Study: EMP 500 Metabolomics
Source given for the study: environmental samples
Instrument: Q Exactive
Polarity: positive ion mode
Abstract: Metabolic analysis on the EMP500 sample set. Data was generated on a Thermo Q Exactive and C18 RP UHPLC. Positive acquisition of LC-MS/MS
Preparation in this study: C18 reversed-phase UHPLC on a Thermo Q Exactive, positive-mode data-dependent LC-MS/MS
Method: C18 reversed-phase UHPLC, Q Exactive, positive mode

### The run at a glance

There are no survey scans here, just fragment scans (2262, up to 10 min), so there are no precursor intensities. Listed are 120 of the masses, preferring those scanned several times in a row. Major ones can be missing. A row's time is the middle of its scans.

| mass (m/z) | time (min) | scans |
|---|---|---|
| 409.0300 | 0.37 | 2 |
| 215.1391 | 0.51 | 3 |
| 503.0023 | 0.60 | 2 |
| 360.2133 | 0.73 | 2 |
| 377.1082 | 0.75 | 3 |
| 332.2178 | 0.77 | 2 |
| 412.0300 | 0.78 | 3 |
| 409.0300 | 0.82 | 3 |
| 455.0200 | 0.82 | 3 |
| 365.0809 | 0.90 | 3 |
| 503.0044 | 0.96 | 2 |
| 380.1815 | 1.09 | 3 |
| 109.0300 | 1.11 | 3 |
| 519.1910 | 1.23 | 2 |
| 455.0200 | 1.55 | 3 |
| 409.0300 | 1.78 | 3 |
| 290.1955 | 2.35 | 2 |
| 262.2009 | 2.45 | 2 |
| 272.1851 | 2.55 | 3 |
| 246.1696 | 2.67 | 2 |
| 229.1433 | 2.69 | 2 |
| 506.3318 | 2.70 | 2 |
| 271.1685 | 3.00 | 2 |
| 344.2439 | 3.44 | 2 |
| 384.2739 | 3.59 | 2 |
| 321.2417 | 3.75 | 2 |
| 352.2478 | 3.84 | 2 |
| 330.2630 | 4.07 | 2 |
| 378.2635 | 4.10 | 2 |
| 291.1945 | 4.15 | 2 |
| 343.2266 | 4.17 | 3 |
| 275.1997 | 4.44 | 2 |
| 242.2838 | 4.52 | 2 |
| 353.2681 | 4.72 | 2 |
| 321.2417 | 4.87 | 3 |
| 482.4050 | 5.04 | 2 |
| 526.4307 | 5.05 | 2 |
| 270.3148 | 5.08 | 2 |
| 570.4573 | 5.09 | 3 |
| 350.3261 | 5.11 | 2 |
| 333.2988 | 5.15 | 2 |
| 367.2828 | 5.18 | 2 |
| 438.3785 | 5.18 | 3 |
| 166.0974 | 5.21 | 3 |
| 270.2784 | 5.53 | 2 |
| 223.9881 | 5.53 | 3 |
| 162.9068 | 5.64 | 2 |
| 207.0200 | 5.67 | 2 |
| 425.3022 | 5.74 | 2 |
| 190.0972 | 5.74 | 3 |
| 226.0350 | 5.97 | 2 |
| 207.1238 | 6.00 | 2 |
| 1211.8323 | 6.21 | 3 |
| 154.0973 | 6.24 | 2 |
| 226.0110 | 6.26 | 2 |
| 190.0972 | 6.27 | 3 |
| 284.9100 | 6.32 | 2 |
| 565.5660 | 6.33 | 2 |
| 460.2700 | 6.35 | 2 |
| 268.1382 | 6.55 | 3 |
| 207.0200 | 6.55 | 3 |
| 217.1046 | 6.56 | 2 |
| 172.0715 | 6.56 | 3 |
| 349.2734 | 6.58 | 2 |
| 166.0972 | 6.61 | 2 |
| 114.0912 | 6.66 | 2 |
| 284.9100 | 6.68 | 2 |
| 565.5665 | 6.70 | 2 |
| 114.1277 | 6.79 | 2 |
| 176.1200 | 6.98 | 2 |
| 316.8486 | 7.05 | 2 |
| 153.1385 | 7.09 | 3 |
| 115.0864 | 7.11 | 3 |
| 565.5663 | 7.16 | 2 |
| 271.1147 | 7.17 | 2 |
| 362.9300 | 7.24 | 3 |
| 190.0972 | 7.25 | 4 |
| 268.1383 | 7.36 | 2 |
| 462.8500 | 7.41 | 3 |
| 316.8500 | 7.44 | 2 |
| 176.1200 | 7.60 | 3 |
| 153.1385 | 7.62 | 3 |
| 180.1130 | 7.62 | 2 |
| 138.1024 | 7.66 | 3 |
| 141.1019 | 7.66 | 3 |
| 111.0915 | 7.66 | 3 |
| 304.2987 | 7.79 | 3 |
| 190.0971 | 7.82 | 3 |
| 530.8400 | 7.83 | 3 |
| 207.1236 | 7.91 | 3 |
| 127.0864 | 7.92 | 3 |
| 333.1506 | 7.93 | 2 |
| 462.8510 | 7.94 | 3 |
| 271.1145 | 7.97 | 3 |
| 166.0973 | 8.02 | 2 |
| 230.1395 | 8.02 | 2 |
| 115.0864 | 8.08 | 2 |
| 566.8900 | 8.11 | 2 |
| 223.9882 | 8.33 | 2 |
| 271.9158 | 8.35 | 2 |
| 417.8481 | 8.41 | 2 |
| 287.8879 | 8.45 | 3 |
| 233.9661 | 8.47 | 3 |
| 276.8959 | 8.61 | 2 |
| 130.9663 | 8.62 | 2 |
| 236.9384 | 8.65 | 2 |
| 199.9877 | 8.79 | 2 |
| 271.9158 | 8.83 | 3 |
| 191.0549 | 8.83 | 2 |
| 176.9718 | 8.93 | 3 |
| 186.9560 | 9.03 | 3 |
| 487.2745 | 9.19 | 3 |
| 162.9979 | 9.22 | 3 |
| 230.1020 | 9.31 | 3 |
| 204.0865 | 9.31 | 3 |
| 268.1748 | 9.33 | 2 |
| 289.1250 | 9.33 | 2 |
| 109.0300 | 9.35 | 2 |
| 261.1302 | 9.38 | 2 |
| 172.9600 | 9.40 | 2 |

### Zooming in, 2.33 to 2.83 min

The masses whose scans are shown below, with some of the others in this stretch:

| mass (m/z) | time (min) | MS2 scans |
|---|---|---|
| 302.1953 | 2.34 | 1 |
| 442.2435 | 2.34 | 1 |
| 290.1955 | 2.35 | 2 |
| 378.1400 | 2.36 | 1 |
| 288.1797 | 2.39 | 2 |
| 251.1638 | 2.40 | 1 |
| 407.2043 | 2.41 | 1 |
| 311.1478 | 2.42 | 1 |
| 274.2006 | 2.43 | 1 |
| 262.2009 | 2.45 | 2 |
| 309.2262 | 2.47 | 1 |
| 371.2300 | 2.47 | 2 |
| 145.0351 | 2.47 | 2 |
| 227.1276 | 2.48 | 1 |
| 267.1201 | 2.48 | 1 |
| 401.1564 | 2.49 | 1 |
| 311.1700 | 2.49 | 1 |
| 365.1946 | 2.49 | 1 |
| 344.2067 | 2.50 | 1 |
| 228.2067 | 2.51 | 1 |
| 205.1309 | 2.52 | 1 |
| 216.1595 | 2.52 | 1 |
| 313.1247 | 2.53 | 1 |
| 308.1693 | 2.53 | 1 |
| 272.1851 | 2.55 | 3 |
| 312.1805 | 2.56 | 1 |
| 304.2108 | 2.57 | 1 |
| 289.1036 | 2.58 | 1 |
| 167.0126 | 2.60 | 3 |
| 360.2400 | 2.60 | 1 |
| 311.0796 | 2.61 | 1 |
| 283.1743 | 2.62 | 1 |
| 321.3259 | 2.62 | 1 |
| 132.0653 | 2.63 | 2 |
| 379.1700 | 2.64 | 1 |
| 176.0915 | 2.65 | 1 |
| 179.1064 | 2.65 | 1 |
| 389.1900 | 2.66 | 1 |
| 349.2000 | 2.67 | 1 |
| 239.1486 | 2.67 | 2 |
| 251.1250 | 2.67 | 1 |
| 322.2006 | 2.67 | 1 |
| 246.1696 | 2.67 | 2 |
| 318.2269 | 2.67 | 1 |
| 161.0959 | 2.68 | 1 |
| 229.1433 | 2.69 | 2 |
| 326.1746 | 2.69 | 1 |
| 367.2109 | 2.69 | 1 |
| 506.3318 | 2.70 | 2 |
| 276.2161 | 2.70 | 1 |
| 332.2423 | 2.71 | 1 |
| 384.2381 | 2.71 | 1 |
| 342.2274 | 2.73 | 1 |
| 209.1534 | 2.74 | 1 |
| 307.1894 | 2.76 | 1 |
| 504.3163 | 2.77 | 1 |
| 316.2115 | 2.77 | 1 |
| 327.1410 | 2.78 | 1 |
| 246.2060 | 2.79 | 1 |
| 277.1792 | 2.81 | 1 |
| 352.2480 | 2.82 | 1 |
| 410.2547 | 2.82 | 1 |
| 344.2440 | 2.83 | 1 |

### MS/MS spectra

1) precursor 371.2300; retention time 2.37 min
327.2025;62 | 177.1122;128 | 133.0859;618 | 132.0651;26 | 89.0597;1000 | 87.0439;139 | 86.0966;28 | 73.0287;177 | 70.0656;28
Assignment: By mass alone: 133.0859 C6H13O3+, 89.0597 C4H9O2+, 87.0439 C4H7O2+, 73.0287 C3H5O2+. Possible markers: 133.0859 (polyethylene glycol unit), 89.0597 (polyethylene glycol unit).

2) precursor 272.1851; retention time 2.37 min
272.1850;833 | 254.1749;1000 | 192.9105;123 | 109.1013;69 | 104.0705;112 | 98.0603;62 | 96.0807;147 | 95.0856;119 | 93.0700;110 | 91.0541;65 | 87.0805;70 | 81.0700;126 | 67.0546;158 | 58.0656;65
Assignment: Composition C14H26NO4+; not identified further. Confidence 1.00.

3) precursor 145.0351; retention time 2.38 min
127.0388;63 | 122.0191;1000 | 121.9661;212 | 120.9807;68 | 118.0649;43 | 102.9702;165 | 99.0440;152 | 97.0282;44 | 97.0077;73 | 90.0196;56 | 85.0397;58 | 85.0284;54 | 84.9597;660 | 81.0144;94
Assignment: By mass alone: 99.0440 C5H7O2+, 85.0284 C4H5O2+.

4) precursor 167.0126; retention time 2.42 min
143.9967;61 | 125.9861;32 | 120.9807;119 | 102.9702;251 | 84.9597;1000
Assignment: Likely inorganic or metal-containing ion. Confidence 0.80.

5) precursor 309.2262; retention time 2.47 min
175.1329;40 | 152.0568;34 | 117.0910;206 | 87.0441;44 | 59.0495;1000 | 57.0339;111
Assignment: Ion C15H33O6+, likely [M+H]+ of C15H32O6; structure open. Confidence 0.98. Class: Organooxygen compounds.
Structure candidates for C15H32O6 [M+H]+, most likely first: PPG (5), CC(O)COC(C)COC(C)COC(C)COC(C)CO (0.28); CC(O)COCC(C)OC(C)COCC(C)OC(C)CO (0.08); CC(O)COC(C)COCC(C)OCC(C)OCC(C)O (0.04); OCCCOCCCOCCCOCCCOCCCO (0.03); other (0.57)

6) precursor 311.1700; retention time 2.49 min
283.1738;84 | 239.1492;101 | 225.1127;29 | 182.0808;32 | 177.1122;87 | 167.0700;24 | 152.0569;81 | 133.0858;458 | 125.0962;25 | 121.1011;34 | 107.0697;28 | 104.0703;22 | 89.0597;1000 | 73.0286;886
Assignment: Ion C13H27O8+, likely [M+H]+ of C13H26O8; structure open. Confidence 0.97. Class: Carboxylic acids and derivatives.
Structure candidates for C13H26O8 [M+H]+, most likely first: O=COCCOCCOCCOCCOCCOCCO (0.57); O=C(O)CCOCCOCCOCCOCCOCCO (0.03); other (0.40)

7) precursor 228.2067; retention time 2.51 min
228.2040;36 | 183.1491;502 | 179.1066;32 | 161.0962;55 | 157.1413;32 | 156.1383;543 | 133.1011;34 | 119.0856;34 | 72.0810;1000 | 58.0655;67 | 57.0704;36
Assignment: Composition C12H26N3O+; not identified further. Confidence 0.92.

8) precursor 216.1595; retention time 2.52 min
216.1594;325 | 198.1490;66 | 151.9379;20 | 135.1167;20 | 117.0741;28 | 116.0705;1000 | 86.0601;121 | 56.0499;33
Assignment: Ion formula probably C11H22NO3+. Confidence 0.67.

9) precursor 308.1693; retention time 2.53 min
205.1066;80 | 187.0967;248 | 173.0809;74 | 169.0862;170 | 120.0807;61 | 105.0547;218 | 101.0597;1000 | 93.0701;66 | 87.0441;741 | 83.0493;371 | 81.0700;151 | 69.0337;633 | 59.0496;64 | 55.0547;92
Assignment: Ion C13H26NO7+, likely [M+NH4]+ of C13H22O7; structure open. Confidence 0.93.
Structure candidates for C13H22O7 [M+NH4]+, most likely first: COC(=O)CC(C)OC(=O)CC(C)OC(=O)CC(C)O (0.12); 3-[3-(4-hydroxybutanoyloxy)pentanoyloxy]butanoic acid, CCC(CC(=O)OC(C)CC(=O)O)OC(=O)CCCO (0.04); other (0.84)

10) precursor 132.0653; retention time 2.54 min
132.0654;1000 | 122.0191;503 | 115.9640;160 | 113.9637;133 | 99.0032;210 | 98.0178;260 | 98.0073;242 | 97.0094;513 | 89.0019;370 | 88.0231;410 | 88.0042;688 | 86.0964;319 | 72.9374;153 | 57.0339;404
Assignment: Losses from the precursor: C2H5NO2 to 57.0339. Ion formula probably C5H10NO3+. The call may need more than this one scan. Much of the strong signal is not assigned to this ion.

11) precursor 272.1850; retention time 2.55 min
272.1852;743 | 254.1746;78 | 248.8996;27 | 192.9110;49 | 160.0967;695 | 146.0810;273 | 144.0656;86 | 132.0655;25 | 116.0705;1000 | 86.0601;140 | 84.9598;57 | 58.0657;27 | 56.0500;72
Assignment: Ion formula probably C14H26NO4+. Confidence 0.66.

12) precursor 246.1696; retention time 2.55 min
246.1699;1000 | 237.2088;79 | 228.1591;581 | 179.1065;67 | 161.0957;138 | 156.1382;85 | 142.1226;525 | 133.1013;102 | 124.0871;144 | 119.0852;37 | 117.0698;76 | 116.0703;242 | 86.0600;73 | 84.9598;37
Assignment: Composition C12H24NO4+; not identified further. Confidence 0.97.

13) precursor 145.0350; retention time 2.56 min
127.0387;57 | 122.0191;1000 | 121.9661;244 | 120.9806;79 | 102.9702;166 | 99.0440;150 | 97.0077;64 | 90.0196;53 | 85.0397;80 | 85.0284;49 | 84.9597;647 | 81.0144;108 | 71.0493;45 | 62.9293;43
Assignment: By mass alone: 99.0440 C5H7O2+.

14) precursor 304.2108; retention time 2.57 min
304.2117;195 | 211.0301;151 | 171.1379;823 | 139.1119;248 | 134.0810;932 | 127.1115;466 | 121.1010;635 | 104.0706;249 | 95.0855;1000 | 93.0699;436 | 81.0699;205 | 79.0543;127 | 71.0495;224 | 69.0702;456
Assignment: Ion formula probably C15H30NO5+. Another ion of the same compound would help confirm this. Confidence 0.75.

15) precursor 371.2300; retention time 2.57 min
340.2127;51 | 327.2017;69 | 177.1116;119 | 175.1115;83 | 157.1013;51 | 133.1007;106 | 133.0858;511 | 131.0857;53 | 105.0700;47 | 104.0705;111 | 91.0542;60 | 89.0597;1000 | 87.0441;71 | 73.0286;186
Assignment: By mass alone: 133.1007 C10H13+, 133.0858 C6H13O3+, 104.0705 C4H10NO2+, 89.0597 C4H9O2+, 73.0286 C3H5O2+. Possible markers: 133.0858 (polyethylene glycol unit), 89.0597 (polyethylene glycol unit).

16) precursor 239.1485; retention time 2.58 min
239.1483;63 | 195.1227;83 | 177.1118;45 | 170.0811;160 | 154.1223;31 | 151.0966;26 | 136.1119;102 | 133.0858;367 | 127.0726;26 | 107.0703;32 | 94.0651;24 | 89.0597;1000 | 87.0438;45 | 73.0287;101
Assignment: Composition C10H23O6+; not identified further. May be an in-source fragment. Confidence 0.98.

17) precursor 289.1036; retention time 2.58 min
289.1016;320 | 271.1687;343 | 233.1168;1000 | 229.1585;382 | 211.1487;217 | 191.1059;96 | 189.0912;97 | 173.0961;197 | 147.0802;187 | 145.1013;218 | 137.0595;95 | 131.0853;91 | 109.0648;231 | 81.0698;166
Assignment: Ion C14H18NaO5+, likely [M+Na]+ of C14H18O5; structure open. Confidence 0.82.

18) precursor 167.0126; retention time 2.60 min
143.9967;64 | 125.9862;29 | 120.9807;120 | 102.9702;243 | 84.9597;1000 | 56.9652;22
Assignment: Likely inorganic or metal-containing ion. Confidence 0.80.

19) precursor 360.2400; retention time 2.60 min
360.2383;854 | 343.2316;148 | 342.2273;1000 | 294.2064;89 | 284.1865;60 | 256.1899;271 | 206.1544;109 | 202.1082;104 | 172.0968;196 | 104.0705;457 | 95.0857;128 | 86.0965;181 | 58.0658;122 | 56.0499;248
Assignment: By mass alone: 172.0968 C8H14NO3+, 104.0705 C4H10NO2+, 95.0857 C7H11+, 86.0965 C5H12N+, 56.0499 C3H6N+. Possible markers: 86.0965 (leucine or isoleucine immonium).

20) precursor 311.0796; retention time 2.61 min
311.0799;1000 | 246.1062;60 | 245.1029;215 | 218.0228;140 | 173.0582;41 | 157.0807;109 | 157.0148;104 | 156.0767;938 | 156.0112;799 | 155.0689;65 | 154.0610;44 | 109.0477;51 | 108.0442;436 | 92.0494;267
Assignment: C12H14N4O4S, seen as [M+H]+. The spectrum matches Sulfadimethoxine, COc1cc(NS(=O)(=O)c2ccc(N)cc2)nc(OC)n1 (MSI level 2). Ambiguous: Sulfadoxine (COc1ncnc(NS(=O)(=O)c2ccc(N)cc2)c1OC) fits too. (Benzenoids > Benzene and substituted derivatives)

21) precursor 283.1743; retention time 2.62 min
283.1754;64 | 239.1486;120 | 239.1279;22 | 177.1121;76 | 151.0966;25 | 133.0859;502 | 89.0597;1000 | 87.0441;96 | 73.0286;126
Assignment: C12H26O7, seen as [M+H]+. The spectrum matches Hexaethylene glycol, C(COCCOCCOCCOCCO)OCCO (MSI level 2).

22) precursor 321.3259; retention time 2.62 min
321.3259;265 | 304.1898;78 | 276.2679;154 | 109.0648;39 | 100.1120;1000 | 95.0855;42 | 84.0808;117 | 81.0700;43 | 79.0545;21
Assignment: Losses from the precursor: C2H7N to 276.2679. Ion C21H41N2+, likely [M+H]+ of C21H40N2; structure open. Confidence 0.77.

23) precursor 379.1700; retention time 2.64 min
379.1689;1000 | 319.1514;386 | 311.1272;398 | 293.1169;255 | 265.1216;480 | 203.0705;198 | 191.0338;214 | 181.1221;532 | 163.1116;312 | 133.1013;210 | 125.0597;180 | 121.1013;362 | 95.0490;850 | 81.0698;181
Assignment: By mass alone: 163.1116 C11H15O+, 133.1013 C10H13+, 121.1013 C9H13+, 95.0490 C6H7O+, 81.0698 C6H9+.

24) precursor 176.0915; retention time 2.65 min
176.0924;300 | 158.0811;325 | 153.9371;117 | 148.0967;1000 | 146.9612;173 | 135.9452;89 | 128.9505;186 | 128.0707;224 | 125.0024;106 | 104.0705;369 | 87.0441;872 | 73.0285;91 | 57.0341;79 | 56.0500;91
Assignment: Losses from the precursor: H2O to 158.0811, CO to 148.0967. Ion formula probably C7H14NO4+. Confidence 0.55.

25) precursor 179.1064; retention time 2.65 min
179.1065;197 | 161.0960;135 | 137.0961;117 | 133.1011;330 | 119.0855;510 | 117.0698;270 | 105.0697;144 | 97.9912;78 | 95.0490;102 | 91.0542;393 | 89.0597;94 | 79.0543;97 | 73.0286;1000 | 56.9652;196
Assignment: Composition C11H15O2+; not identified further. Confidence 0.99.

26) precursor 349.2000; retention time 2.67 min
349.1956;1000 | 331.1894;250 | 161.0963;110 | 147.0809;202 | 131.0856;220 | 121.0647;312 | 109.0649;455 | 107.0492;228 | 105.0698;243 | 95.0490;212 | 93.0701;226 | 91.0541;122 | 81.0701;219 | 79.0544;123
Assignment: Losses from the precursor: H2O to 331.1894. By mass alone: 121.0647 C8H9O+, 109.0649 C7H9O+, 107.0492 C7H7O+, 105.0698 C8H9+, 93.0701 C7H9+.

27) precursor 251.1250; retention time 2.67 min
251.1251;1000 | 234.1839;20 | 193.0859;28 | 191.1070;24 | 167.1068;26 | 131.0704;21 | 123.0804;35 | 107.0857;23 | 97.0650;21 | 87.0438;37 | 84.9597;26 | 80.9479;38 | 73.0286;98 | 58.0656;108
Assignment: Ion C12H20NaO4+, likely [M+Na]+ of C12H20O4; structure open. A better scan would help confirm this. Confidence 0.74.

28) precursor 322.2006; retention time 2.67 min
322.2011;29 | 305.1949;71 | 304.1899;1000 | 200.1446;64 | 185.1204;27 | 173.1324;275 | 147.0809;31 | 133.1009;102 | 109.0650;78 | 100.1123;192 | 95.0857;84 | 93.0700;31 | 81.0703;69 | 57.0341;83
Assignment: Ion C18H28NO4+, likely [M+H]+ of C18H27NO4; structure open. Confidence 0.91. Class: Benzene and substituted derivatives.

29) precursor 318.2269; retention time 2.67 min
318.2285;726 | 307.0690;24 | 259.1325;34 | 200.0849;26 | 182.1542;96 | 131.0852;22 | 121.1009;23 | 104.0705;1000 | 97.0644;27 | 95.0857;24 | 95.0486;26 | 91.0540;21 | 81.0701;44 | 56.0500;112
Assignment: Ion formula probably C16H32NO5+. Confidence 0.82.

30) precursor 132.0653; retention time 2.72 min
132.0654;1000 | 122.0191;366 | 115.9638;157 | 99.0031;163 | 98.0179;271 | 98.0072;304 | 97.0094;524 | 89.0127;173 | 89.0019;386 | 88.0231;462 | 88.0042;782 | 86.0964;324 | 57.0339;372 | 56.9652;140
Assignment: Losses from the precursor: C2H5NO2 to 57.0339. Ion formula probably C5H10NO3+. The call may need more than this one scan. Much of the strong signal is not assigned to this ion.

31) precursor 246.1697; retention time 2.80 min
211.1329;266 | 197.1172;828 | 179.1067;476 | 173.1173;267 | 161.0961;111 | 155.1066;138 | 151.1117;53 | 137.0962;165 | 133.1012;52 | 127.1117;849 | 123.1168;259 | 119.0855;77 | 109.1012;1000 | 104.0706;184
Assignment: Appears at about the same time as scan 27, and together they fit one molecule, C12H20O4, as [M+Na]+ there and [M+NH4]+ here. So this ion is probably C12H24NO4+.

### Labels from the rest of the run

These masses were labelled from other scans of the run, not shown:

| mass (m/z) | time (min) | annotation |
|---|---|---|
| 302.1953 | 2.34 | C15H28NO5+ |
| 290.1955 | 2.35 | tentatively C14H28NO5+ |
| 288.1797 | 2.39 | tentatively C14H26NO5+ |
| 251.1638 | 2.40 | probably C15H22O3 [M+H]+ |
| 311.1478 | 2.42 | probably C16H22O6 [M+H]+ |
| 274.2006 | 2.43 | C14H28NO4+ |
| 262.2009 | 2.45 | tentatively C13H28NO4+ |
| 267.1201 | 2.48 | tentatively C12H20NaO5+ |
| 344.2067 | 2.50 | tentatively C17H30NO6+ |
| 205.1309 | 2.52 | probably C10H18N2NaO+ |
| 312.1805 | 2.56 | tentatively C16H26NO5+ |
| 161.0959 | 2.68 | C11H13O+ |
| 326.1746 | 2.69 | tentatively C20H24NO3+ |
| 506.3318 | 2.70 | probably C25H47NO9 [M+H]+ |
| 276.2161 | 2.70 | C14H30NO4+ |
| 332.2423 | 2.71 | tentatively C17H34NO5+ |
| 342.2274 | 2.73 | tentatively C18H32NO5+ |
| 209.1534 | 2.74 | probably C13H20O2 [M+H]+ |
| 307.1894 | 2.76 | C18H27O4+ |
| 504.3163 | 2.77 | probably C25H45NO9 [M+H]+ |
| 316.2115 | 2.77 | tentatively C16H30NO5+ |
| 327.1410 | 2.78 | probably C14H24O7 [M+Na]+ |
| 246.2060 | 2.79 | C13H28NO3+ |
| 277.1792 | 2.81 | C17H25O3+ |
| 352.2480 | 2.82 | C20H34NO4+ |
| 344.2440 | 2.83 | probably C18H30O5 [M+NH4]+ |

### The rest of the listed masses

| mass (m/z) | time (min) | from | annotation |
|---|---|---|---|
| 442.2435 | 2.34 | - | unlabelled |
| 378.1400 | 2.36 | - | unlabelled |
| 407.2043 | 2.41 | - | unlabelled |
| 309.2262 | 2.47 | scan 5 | probably C15H32O6 [M+H]+ |
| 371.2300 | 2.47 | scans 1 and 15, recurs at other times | unlabelled (perhaps background, or a peak's tail) |
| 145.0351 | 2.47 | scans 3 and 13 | unlabelled |
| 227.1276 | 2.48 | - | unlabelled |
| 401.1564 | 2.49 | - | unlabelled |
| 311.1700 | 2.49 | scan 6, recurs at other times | probably C13H26O8 [M+H]+ (perhaps background, or a peak's tail) |
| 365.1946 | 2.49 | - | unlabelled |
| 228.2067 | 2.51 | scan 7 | C12H26N3O+ |
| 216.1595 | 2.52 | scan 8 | tentatively C11H22NO3+ |
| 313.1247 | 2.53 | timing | probably [M+Na]+ of the molecule that gives 308.1693 (C13H22O7) |
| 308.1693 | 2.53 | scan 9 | probably C13H22O7 [M+NH4]+ |
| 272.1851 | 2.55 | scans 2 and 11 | C14H26NO4+ |
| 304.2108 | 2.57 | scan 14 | tentatively C15H30NO5+ |
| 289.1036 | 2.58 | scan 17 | probably C14H18O5 [M+Na]+ |
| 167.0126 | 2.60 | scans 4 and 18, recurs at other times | probably an inorganic or metal-containing ion (perhaps background, or a peak's tail) |
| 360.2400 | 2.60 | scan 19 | unlabelled |
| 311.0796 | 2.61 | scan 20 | putatively Sulfadimethoxine or an isomer, C12H14N4O4S [M+H]+, often an added standard |
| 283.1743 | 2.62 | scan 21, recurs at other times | putatively Hexaethylene glycol, C12H26O7 [M+H]+, usually a lab contaminant (perhaps background, or a peak's tail) |
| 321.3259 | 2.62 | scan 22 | probably C21H40N2 [M+H]+ |
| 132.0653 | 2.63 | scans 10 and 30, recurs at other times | tentatively C5H10NO3+ (the spectrum may be mixed) (perhaps background, or a peak's tail) |
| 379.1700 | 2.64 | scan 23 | unlabelled |
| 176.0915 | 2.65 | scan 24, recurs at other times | tentatively C7H14NO4+ (perhaps background, or a peak's tail) |
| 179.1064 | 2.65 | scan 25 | C11H15O2+ |
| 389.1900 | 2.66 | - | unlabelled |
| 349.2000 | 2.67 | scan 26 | unlabelled |
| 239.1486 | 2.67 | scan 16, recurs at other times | C10H23O6+ (perhaps background, or a peak's tail) |
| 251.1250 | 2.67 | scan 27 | probably C12H20O4 [M+Na]+ |
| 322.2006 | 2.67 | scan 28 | probably C18H27NO4 [M+H]+ |
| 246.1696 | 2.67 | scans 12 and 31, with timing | probably [M+NH4]+ of the molecule that gives 251.1250 (C12H20O4) |
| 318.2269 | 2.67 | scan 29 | tentatively C16H32NO5+ |
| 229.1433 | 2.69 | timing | probably [M+H]+ of the molecule that gives 251.1250 (C12H20O4) |
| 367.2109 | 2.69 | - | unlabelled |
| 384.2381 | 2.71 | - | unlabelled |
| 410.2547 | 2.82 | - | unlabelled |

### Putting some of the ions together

- At 2.53 min, 2 masses probably come from one molecule, C13H22O7: 308.1693 [M+NH4]+ and 313.1247 [M+Na]+.
- At 2.67 min, 3 masses probably come from one molecule, C12H20O4: 251.1250 [M+Na]+, 229.1433 [M+H]+ and 246.1696 [M+NH4]+.